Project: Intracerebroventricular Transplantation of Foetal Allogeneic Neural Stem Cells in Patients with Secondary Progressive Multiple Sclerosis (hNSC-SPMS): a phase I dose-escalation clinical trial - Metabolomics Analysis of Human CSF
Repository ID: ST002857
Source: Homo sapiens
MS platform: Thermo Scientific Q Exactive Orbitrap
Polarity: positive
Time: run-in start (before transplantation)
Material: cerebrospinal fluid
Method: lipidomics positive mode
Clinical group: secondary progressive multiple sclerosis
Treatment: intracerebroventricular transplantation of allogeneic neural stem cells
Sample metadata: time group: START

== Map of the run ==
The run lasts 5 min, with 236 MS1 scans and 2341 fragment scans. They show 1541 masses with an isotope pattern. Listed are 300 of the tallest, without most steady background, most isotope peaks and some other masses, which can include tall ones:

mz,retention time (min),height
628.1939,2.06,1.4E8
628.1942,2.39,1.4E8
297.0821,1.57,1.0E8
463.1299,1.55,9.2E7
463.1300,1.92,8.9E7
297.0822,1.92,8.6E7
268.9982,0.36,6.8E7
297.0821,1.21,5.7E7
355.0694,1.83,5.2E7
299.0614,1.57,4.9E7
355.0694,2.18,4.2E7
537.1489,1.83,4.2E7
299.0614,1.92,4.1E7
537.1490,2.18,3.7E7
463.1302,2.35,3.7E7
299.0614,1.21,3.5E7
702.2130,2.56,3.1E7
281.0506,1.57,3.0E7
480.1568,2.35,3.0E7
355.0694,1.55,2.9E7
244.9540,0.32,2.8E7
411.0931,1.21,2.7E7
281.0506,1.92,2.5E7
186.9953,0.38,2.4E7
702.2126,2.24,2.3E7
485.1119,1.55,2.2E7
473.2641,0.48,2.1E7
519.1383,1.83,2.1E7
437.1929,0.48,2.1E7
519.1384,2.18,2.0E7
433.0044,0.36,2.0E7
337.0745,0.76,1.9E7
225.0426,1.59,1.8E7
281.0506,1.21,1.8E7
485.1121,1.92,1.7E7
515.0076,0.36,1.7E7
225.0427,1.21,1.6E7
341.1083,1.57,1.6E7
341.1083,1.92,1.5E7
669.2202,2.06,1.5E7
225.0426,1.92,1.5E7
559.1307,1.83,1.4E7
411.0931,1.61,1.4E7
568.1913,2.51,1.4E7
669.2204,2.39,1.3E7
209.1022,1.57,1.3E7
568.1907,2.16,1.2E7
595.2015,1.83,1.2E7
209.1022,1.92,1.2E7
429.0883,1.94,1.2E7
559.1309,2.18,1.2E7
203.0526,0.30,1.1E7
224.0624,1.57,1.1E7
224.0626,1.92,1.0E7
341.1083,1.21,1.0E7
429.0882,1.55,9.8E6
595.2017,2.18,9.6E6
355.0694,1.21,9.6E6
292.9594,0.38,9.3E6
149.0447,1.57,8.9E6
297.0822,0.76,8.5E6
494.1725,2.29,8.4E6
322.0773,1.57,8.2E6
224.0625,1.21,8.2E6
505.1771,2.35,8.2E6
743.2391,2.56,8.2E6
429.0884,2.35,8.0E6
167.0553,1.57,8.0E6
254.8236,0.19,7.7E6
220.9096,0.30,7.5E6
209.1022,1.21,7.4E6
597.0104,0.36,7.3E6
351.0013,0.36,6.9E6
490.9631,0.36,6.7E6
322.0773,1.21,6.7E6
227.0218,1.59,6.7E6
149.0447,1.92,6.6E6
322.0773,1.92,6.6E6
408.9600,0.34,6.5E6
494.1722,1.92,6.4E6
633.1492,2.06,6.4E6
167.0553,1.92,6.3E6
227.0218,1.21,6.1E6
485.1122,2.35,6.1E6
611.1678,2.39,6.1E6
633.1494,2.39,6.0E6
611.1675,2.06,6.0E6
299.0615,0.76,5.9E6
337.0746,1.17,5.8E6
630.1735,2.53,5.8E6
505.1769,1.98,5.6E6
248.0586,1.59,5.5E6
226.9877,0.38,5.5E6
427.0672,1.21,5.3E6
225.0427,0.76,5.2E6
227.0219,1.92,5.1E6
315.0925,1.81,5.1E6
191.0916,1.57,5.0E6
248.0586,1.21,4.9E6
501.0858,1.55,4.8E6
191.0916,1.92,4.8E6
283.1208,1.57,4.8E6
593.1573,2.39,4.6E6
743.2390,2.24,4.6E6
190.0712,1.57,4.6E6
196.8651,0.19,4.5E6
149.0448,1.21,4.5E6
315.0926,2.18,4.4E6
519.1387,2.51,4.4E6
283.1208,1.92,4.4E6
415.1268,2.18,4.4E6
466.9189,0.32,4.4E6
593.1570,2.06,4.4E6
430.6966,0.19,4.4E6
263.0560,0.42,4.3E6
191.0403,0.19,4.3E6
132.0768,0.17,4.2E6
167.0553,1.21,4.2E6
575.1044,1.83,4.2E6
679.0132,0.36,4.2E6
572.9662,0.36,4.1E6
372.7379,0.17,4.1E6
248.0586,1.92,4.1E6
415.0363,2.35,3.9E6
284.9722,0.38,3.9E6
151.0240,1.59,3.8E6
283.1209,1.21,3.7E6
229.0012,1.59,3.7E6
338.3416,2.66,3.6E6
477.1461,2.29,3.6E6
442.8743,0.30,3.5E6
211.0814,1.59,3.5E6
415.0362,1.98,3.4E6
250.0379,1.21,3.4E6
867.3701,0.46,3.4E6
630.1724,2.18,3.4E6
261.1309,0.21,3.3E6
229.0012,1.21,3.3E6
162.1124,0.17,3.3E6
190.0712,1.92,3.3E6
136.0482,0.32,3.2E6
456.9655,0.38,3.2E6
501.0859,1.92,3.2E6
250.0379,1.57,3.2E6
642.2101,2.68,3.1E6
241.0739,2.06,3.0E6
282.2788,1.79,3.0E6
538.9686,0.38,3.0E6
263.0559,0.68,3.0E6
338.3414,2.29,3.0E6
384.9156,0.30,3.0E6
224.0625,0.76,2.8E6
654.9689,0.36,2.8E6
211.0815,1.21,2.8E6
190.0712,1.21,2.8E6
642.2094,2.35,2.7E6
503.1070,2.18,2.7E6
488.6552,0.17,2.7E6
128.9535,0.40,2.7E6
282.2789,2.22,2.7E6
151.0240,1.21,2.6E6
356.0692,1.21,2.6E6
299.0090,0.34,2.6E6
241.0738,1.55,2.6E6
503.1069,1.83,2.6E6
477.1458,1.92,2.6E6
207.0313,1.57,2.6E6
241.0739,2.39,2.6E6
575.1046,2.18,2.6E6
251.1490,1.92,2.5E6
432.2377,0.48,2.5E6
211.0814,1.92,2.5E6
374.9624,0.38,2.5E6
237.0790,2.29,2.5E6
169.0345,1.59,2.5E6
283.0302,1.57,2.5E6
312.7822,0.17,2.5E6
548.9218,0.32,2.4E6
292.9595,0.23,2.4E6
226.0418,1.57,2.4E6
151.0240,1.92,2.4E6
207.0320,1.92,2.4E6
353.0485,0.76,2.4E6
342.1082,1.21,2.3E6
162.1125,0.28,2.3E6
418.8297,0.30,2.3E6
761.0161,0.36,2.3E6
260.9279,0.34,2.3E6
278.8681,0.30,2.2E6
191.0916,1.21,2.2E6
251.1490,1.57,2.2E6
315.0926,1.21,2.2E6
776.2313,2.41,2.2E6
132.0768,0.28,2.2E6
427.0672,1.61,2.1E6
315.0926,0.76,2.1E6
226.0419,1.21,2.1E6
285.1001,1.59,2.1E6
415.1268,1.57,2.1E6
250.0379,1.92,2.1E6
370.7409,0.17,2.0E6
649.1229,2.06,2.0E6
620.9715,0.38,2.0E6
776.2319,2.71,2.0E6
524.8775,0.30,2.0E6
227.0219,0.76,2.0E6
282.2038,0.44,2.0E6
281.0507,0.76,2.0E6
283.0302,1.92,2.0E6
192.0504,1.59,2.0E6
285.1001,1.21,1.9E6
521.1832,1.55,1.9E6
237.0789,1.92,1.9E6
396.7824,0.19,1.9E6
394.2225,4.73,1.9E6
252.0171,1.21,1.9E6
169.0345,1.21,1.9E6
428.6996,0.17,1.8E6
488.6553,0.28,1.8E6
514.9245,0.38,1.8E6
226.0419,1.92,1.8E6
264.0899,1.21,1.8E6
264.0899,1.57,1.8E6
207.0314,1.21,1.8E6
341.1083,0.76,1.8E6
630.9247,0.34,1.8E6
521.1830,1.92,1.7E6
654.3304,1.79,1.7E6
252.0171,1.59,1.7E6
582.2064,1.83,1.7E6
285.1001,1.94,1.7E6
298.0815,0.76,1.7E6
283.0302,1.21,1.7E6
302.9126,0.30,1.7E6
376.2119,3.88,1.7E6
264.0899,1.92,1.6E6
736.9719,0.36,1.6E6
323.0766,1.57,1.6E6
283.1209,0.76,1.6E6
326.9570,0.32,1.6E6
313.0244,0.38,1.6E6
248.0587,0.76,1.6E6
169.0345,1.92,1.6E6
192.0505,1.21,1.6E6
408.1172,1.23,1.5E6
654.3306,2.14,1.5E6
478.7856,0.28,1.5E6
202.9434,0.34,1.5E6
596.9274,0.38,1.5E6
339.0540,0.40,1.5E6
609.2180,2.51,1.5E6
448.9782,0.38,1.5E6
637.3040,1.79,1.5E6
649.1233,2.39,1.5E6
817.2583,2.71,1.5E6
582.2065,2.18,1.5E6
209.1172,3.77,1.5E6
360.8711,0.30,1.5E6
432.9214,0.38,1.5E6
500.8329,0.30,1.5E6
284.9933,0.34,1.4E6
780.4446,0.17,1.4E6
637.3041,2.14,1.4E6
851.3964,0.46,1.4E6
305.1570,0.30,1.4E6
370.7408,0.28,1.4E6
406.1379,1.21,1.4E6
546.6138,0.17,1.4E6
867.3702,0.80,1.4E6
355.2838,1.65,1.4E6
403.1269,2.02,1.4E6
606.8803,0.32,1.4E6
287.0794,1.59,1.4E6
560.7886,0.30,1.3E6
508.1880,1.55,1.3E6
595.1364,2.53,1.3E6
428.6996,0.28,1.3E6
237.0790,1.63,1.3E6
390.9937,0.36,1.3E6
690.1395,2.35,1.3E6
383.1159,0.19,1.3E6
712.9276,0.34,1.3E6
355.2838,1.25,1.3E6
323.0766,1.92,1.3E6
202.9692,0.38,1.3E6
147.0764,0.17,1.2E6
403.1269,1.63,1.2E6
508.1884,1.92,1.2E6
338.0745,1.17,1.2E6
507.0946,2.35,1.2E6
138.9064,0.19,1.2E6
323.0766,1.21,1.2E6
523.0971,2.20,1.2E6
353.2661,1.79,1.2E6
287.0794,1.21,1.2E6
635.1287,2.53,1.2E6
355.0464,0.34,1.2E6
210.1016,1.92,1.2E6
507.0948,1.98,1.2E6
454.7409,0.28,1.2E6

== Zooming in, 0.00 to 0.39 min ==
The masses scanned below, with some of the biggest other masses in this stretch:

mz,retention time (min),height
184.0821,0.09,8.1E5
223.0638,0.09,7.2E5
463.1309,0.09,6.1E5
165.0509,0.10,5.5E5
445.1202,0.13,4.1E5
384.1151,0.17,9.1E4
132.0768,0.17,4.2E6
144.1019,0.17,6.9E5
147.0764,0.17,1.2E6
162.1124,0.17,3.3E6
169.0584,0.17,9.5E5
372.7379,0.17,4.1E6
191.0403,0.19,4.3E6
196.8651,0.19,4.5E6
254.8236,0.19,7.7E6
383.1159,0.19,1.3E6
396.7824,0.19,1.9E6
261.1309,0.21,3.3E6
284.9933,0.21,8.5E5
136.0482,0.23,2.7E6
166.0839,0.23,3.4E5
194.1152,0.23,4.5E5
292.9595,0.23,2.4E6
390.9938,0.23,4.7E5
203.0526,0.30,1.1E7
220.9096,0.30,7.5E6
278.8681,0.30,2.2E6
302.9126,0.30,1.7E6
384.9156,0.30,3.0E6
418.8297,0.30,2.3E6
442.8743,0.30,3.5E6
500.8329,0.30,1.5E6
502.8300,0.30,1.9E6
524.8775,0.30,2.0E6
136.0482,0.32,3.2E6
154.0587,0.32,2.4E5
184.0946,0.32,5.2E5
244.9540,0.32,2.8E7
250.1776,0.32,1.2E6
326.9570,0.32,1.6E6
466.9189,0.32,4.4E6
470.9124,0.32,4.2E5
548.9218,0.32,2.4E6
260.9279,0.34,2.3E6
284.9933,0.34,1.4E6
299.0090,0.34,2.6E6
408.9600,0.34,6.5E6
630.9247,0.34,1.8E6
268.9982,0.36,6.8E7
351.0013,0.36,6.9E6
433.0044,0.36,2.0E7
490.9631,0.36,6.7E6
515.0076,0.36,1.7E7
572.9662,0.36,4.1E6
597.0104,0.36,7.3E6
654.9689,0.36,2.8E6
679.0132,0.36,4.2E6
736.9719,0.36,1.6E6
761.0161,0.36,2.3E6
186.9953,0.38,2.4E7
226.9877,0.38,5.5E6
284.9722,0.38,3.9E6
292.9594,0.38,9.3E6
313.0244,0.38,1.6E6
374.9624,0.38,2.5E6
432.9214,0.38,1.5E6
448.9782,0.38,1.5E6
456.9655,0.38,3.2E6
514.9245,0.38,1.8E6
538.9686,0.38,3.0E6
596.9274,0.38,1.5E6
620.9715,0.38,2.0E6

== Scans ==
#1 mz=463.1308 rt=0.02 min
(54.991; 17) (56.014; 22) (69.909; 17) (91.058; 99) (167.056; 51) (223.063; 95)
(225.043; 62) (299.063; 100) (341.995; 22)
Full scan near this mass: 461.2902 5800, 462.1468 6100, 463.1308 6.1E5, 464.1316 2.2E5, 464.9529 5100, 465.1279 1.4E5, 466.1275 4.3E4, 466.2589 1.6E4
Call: Reads as siloxane background ion. Estimated probability 0.90.

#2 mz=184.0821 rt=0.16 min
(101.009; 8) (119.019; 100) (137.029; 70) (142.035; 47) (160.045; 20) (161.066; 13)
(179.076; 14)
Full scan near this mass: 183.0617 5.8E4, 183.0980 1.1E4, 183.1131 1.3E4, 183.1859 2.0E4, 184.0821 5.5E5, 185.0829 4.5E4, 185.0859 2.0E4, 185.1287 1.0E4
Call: Probably not a sample metabolite as such: magnesium adduct ion, MgC7H14NO3+. Estimated probability 0.67.

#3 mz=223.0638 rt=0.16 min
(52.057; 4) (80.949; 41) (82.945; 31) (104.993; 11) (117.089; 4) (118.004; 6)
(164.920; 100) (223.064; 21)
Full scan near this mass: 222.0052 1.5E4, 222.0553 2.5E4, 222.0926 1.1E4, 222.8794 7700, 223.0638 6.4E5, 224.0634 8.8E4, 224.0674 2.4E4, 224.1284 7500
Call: Reads as inorganic or metal-containing ion. Estimated probability 0.80.

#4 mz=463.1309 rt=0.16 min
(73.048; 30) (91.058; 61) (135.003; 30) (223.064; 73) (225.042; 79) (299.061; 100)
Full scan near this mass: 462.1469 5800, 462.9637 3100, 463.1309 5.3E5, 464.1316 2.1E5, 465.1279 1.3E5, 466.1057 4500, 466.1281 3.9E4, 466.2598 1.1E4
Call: Reads as siloxane background ion. Estimated probability 0.88.

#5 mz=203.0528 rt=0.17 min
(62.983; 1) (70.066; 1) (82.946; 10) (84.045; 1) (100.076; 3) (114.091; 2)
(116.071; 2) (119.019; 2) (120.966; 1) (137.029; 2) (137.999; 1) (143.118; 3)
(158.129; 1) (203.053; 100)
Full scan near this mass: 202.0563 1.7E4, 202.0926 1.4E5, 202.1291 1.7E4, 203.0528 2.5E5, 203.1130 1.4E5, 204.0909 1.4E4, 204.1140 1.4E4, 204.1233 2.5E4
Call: Reads as inorganic or metal-containing ion. A better scan would help confirm this. Estimated probability 0.78.

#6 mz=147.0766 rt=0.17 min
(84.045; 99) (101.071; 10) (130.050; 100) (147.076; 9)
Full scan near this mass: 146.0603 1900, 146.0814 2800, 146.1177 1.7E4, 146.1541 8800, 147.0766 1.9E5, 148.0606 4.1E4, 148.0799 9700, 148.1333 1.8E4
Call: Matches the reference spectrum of Glutamine. Formula C5H10N2O3, ion [M+H]+, structure O=C(O)C(N)CCC(=N)O.
Peaks: 147.076 precursor; 130.050 C5H8NO3+ loss of NH3; 101.071 C4H9N2O+ loss of CH2O2; 84.045 C4H6NO+ loss of CH5NO2

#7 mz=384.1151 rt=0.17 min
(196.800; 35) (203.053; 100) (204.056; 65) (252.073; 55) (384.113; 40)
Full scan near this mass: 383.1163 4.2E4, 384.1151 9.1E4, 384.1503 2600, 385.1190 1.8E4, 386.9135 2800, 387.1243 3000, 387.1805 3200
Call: Tentative composition C14H18N5O8+. A better scan would help confirm this.

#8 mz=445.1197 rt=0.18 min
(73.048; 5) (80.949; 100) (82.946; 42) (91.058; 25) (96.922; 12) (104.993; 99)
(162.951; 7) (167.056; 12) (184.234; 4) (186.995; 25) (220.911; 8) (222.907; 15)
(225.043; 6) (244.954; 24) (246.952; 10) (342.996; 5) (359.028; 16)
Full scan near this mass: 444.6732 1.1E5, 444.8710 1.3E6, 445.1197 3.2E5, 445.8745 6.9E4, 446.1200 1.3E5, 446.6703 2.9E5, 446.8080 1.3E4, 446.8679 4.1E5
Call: Tentative composition C20H26KN2O5S+. A better scan would help confirm this. Much of the strong signal is not assigned to this ion. The spectrum may be mixed.

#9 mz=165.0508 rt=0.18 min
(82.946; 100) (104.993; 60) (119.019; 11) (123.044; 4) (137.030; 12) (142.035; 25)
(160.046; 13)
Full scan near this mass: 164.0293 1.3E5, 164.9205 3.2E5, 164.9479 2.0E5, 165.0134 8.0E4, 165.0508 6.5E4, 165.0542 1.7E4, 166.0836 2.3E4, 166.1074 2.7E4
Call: Probably not a sample metabolite as such: magnesium adduct ion, MgC6H9N2O2+. Estimated probability 0.51. The spectrum may be mixed.

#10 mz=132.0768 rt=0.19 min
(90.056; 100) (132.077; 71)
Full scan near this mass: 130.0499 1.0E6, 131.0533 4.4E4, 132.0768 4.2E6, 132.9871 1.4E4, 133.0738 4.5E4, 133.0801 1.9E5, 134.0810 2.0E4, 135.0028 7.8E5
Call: [M+H]+ of C4H9N3O2, probably Creatine, CN(CC(=O)O)C(=N)N. Estimated probability 0.86. Class: Carboxylic acids and derivatives.
Peaks: 132.077 precursor; 90.056 C3H8NO2+ loss of CH2N2
Structure candidates for C4H9N3O2 [M+H]+, most likely first: 86% Creatine, CN(CC(=O)O)C(=N)N; 14% something else

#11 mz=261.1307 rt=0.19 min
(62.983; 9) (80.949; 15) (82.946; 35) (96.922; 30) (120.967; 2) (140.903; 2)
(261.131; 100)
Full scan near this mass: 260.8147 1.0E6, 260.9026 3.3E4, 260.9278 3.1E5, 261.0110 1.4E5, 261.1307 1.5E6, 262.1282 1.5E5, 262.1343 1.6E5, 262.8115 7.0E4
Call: Reads as inorganic or metal-containing ion. Estimated probability 0.80. The spectrum may be mixed.

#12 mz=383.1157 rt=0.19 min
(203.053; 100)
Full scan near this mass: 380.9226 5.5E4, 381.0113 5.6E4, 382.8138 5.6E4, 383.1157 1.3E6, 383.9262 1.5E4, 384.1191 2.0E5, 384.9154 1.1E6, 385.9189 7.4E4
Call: Neutral losses: C6H12O6 to 203.053. Tentative formulas, best first: C18H23O7S+, score 0.33. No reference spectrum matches.

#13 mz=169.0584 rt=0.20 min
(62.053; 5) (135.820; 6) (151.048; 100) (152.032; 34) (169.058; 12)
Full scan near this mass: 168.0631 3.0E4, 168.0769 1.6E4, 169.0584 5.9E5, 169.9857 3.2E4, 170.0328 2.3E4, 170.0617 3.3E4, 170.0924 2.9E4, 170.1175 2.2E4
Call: Elutes with scan 6, and the two masses fit one molecule, C5H10N2O3, as [M+H]+ there and [M+Na]+ here. Tentatively Glutamine, NC(=O)CCC(N)C(=O)O or a related isomer (C5H10N2O3, [M+Na]+). Estimated probability 0.62.
Peaks: 169.058 precursor; 152.032 C5H7NNaO3+ loss of NH3; 151.048 C5H8N2NaO2+ loss of H2O
Structure candidates for C5H10N2O3 [M+Na]+, most likely first: 48% Glutamine, NC(=O)CCC(N)C(=O)O; 52% something else

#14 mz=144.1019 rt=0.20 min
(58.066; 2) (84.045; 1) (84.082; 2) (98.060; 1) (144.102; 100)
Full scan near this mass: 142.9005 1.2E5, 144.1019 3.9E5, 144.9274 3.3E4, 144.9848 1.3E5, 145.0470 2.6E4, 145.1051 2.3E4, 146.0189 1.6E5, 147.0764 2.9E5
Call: The ion is C7H14NO2+. Estimated probability 0.99.
Peaks: 144.102 precursor; 98.060 C5H8NO+ loss of C2H6O; 84.082 C5H10N+ loss of C2H4O2; 84.045 C4H6NO+ loss of C3H8O; 58.066 C3H8N+ loss of C4H6O2

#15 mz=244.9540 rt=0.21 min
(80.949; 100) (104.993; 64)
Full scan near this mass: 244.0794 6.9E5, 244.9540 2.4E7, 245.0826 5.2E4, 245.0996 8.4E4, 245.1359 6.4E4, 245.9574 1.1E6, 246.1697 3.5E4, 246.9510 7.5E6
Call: Reads as inorganic or metal-containing ion. Estimated probability 0.80.

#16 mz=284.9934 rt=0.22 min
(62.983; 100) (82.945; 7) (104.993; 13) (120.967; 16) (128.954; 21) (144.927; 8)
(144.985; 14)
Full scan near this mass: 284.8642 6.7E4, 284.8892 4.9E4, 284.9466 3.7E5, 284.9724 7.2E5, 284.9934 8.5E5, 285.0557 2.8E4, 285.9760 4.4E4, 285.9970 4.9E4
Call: Reads as inorganic or metal-containing ion. Estimated probability 0.80. The spectrum may be mixed.

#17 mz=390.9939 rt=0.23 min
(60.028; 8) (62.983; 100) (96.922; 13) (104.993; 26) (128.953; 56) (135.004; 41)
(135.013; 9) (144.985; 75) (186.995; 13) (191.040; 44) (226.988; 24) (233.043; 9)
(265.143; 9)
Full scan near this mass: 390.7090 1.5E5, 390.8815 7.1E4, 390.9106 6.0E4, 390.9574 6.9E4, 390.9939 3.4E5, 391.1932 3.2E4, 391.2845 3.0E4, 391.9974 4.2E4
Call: Reads as inorganic or metal-containing ion. Estimated probability 0.80. The spectrum may be mixed.

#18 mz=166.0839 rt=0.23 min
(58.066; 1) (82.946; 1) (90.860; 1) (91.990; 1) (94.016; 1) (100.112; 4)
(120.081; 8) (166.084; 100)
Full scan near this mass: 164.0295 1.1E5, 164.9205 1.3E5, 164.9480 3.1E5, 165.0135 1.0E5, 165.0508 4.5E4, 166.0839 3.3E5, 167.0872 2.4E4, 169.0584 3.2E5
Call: Tentative composition C7H13NNaO2+. This ion alone may not settle the call.

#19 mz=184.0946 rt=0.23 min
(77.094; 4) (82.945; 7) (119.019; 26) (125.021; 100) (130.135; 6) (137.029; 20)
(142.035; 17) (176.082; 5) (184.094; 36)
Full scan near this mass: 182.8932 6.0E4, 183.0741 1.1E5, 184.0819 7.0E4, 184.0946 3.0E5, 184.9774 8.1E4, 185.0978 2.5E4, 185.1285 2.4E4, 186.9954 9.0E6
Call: [M+Na]+ of C7H15NO3, probably Carnitine, C[N+](C)(C)CC(O)CC(=O)O. Estimated probability 0.82.
Peaks: 184.094 precursor; 125.021 C4H6NaO3+ loss of C3H9N
Structure candidates for C7H16NO3 [M+Na]+, most likely first: 82% Carnitine, C[N+](C)(C)CC(O)CC(=O)O; 18% something else

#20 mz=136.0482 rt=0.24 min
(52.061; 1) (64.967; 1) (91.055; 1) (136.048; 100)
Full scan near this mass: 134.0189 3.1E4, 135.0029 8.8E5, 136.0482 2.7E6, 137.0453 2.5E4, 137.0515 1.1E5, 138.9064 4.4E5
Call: Tentative composition C4H7N3NaO+.

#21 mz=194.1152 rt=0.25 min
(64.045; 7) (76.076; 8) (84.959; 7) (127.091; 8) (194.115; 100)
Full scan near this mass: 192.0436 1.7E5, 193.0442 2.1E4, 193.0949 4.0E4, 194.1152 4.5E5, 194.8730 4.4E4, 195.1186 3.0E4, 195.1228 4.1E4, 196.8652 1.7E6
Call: Tentative composition C9H17NNaO2+. A better scan would help confirm this.

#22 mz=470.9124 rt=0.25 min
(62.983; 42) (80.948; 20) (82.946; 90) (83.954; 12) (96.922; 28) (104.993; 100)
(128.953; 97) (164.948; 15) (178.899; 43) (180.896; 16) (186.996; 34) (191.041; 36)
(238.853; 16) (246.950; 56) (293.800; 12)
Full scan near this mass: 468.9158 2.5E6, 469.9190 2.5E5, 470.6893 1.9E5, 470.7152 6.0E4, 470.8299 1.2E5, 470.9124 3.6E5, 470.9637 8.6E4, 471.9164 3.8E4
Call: Reads as inorganic or metal-containing ion. Estimated probability 0.80. The spectrum may be mixed.

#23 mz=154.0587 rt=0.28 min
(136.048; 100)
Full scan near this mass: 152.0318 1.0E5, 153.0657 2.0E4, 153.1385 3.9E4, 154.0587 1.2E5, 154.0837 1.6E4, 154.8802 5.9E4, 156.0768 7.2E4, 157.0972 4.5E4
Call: Tentative composition C4H9N3NaO2+. Estimated probability 0.88. Class: Carboxylic acids and derivatives.
Peaks: 136.048 C4H7N3NaO+ loss of H2O
Structure candidates for C4H9N3O2 [M+Na]+, most likely first: 36% Creatine, CN(CC(=O)O)C(=N)N; 64% something else

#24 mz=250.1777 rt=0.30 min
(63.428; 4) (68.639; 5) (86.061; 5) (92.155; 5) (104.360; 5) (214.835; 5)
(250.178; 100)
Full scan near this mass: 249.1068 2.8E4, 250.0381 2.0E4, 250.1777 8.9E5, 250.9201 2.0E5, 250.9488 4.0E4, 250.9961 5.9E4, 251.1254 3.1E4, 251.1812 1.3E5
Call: The ion is C13H25NNaO2+. This ion alone may not settle the call.

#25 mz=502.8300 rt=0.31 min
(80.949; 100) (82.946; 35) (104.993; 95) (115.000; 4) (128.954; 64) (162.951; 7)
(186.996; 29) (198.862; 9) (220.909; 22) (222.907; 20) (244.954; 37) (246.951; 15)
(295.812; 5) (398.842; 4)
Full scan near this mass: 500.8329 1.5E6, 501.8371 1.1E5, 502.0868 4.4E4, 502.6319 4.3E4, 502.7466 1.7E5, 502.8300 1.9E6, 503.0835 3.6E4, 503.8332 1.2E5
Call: Reads as inorganic or metal-containing ion. Estimated probability 0.80.

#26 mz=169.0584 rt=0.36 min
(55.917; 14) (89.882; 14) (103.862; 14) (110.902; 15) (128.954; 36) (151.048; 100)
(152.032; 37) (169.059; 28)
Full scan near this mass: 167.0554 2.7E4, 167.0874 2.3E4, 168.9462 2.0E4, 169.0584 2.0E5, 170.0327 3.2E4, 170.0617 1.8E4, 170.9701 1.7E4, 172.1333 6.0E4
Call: Comes out with scan 6, and together they fit one molecule, C5H10N2O3, as [M+H]+ there and [M+Na]+ here. [M+Na]+ of C5H10N2O3, probably Glutamine, NC(=O)CCC(N)C(=O)O. A better scan would help confirm this. Estimated probability 0.76.
Peaks: 169.059 precursor; 152.032 C5H7NNaO3+ loss of NH3; 151.048 C5H8N2NaO2+ loss of H2O
Structure candidates for C5H10N2O3 [M+Na]+, most likely first: 76% Glutamine, NC(=O)CCC(N)C(=O)O; 24% something else

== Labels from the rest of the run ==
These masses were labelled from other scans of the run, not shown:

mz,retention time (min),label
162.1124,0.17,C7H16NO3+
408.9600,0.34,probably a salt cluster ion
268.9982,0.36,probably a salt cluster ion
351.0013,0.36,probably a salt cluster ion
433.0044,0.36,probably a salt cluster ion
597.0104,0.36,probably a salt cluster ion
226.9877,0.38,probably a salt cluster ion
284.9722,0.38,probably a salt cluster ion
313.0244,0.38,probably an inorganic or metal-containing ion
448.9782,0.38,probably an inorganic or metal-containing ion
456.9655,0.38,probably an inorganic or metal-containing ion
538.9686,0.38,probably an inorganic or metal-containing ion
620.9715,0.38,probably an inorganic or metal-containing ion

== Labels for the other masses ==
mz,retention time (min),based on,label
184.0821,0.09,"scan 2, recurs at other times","probably a magnesium adduct ion (perhaps background, or a peak's tail)"
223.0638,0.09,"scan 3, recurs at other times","probably an inorganic or metal-containing ion (perhaps background, or a peak's tail)"
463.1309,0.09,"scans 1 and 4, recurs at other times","probably a siloxane background ion (perhaps background, or a peak's tail)"
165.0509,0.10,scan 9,probably a magnesium adduct ion
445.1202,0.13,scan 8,tentatively C20H26KN2O5S+ (the spectrum may be mixed)
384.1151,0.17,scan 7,tentatively C14H18N5O8+
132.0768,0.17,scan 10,"likely Creatine, C4H9N3O2 [M+H]+"
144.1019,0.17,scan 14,C7H14NO2+
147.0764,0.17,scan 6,"putatively Glutamine, C5H10N2O3 [M+H]+"
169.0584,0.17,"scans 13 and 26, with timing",probably [M+Na]+ of the molecule that gives 147.0764 (putatively Glutamine)
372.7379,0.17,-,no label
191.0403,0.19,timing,probably [M+2Na-H]+ of the molecule that gives 147.0764 (putatively Glutamine)
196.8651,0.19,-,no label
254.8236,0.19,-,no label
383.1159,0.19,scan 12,no label
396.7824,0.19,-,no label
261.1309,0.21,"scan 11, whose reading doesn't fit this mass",no label
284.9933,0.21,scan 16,probably an inorganic or metal-containing ion
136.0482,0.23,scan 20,tentatively C4H7N3NaO+
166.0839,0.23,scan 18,tentatively C7H13NNaO2+
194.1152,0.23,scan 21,tentatively C9H17NNaO2+
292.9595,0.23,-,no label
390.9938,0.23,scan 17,probably an inorganic or metal-containing ion
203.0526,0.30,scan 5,probably an inorganic or metal-containing ion
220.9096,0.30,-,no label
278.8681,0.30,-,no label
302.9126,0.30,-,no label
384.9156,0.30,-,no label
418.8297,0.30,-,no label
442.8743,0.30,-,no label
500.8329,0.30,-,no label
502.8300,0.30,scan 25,probably an inorganic or metal-containing ion
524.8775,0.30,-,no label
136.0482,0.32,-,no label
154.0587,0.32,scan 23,tentatively C4H9N3NaO2+
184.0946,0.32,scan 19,"likely Carnitine, C7H15NO3 [M+Na]+"
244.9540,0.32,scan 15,probably an inorganic or metal-containing ion
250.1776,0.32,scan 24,probably C13H25NNaO2+
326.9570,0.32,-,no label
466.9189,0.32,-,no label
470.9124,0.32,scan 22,probably an inorganic or metal-containing ion
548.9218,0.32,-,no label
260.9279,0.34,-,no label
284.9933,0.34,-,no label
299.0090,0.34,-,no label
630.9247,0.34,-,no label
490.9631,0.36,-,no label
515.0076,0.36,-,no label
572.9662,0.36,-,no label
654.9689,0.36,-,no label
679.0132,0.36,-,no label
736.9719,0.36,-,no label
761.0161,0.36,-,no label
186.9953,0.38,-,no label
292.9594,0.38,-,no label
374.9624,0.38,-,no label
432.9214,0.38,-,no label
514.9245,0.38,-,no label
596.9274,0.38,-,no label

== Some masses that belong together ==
- At 0.17 min, 3 masses probably come from one molecule, putatively Glutamine (C5H10N2O3): 147.0764 [M+H]+, 169.0584 [M+Na]+ and 191.0403 [M+2Na-H]+.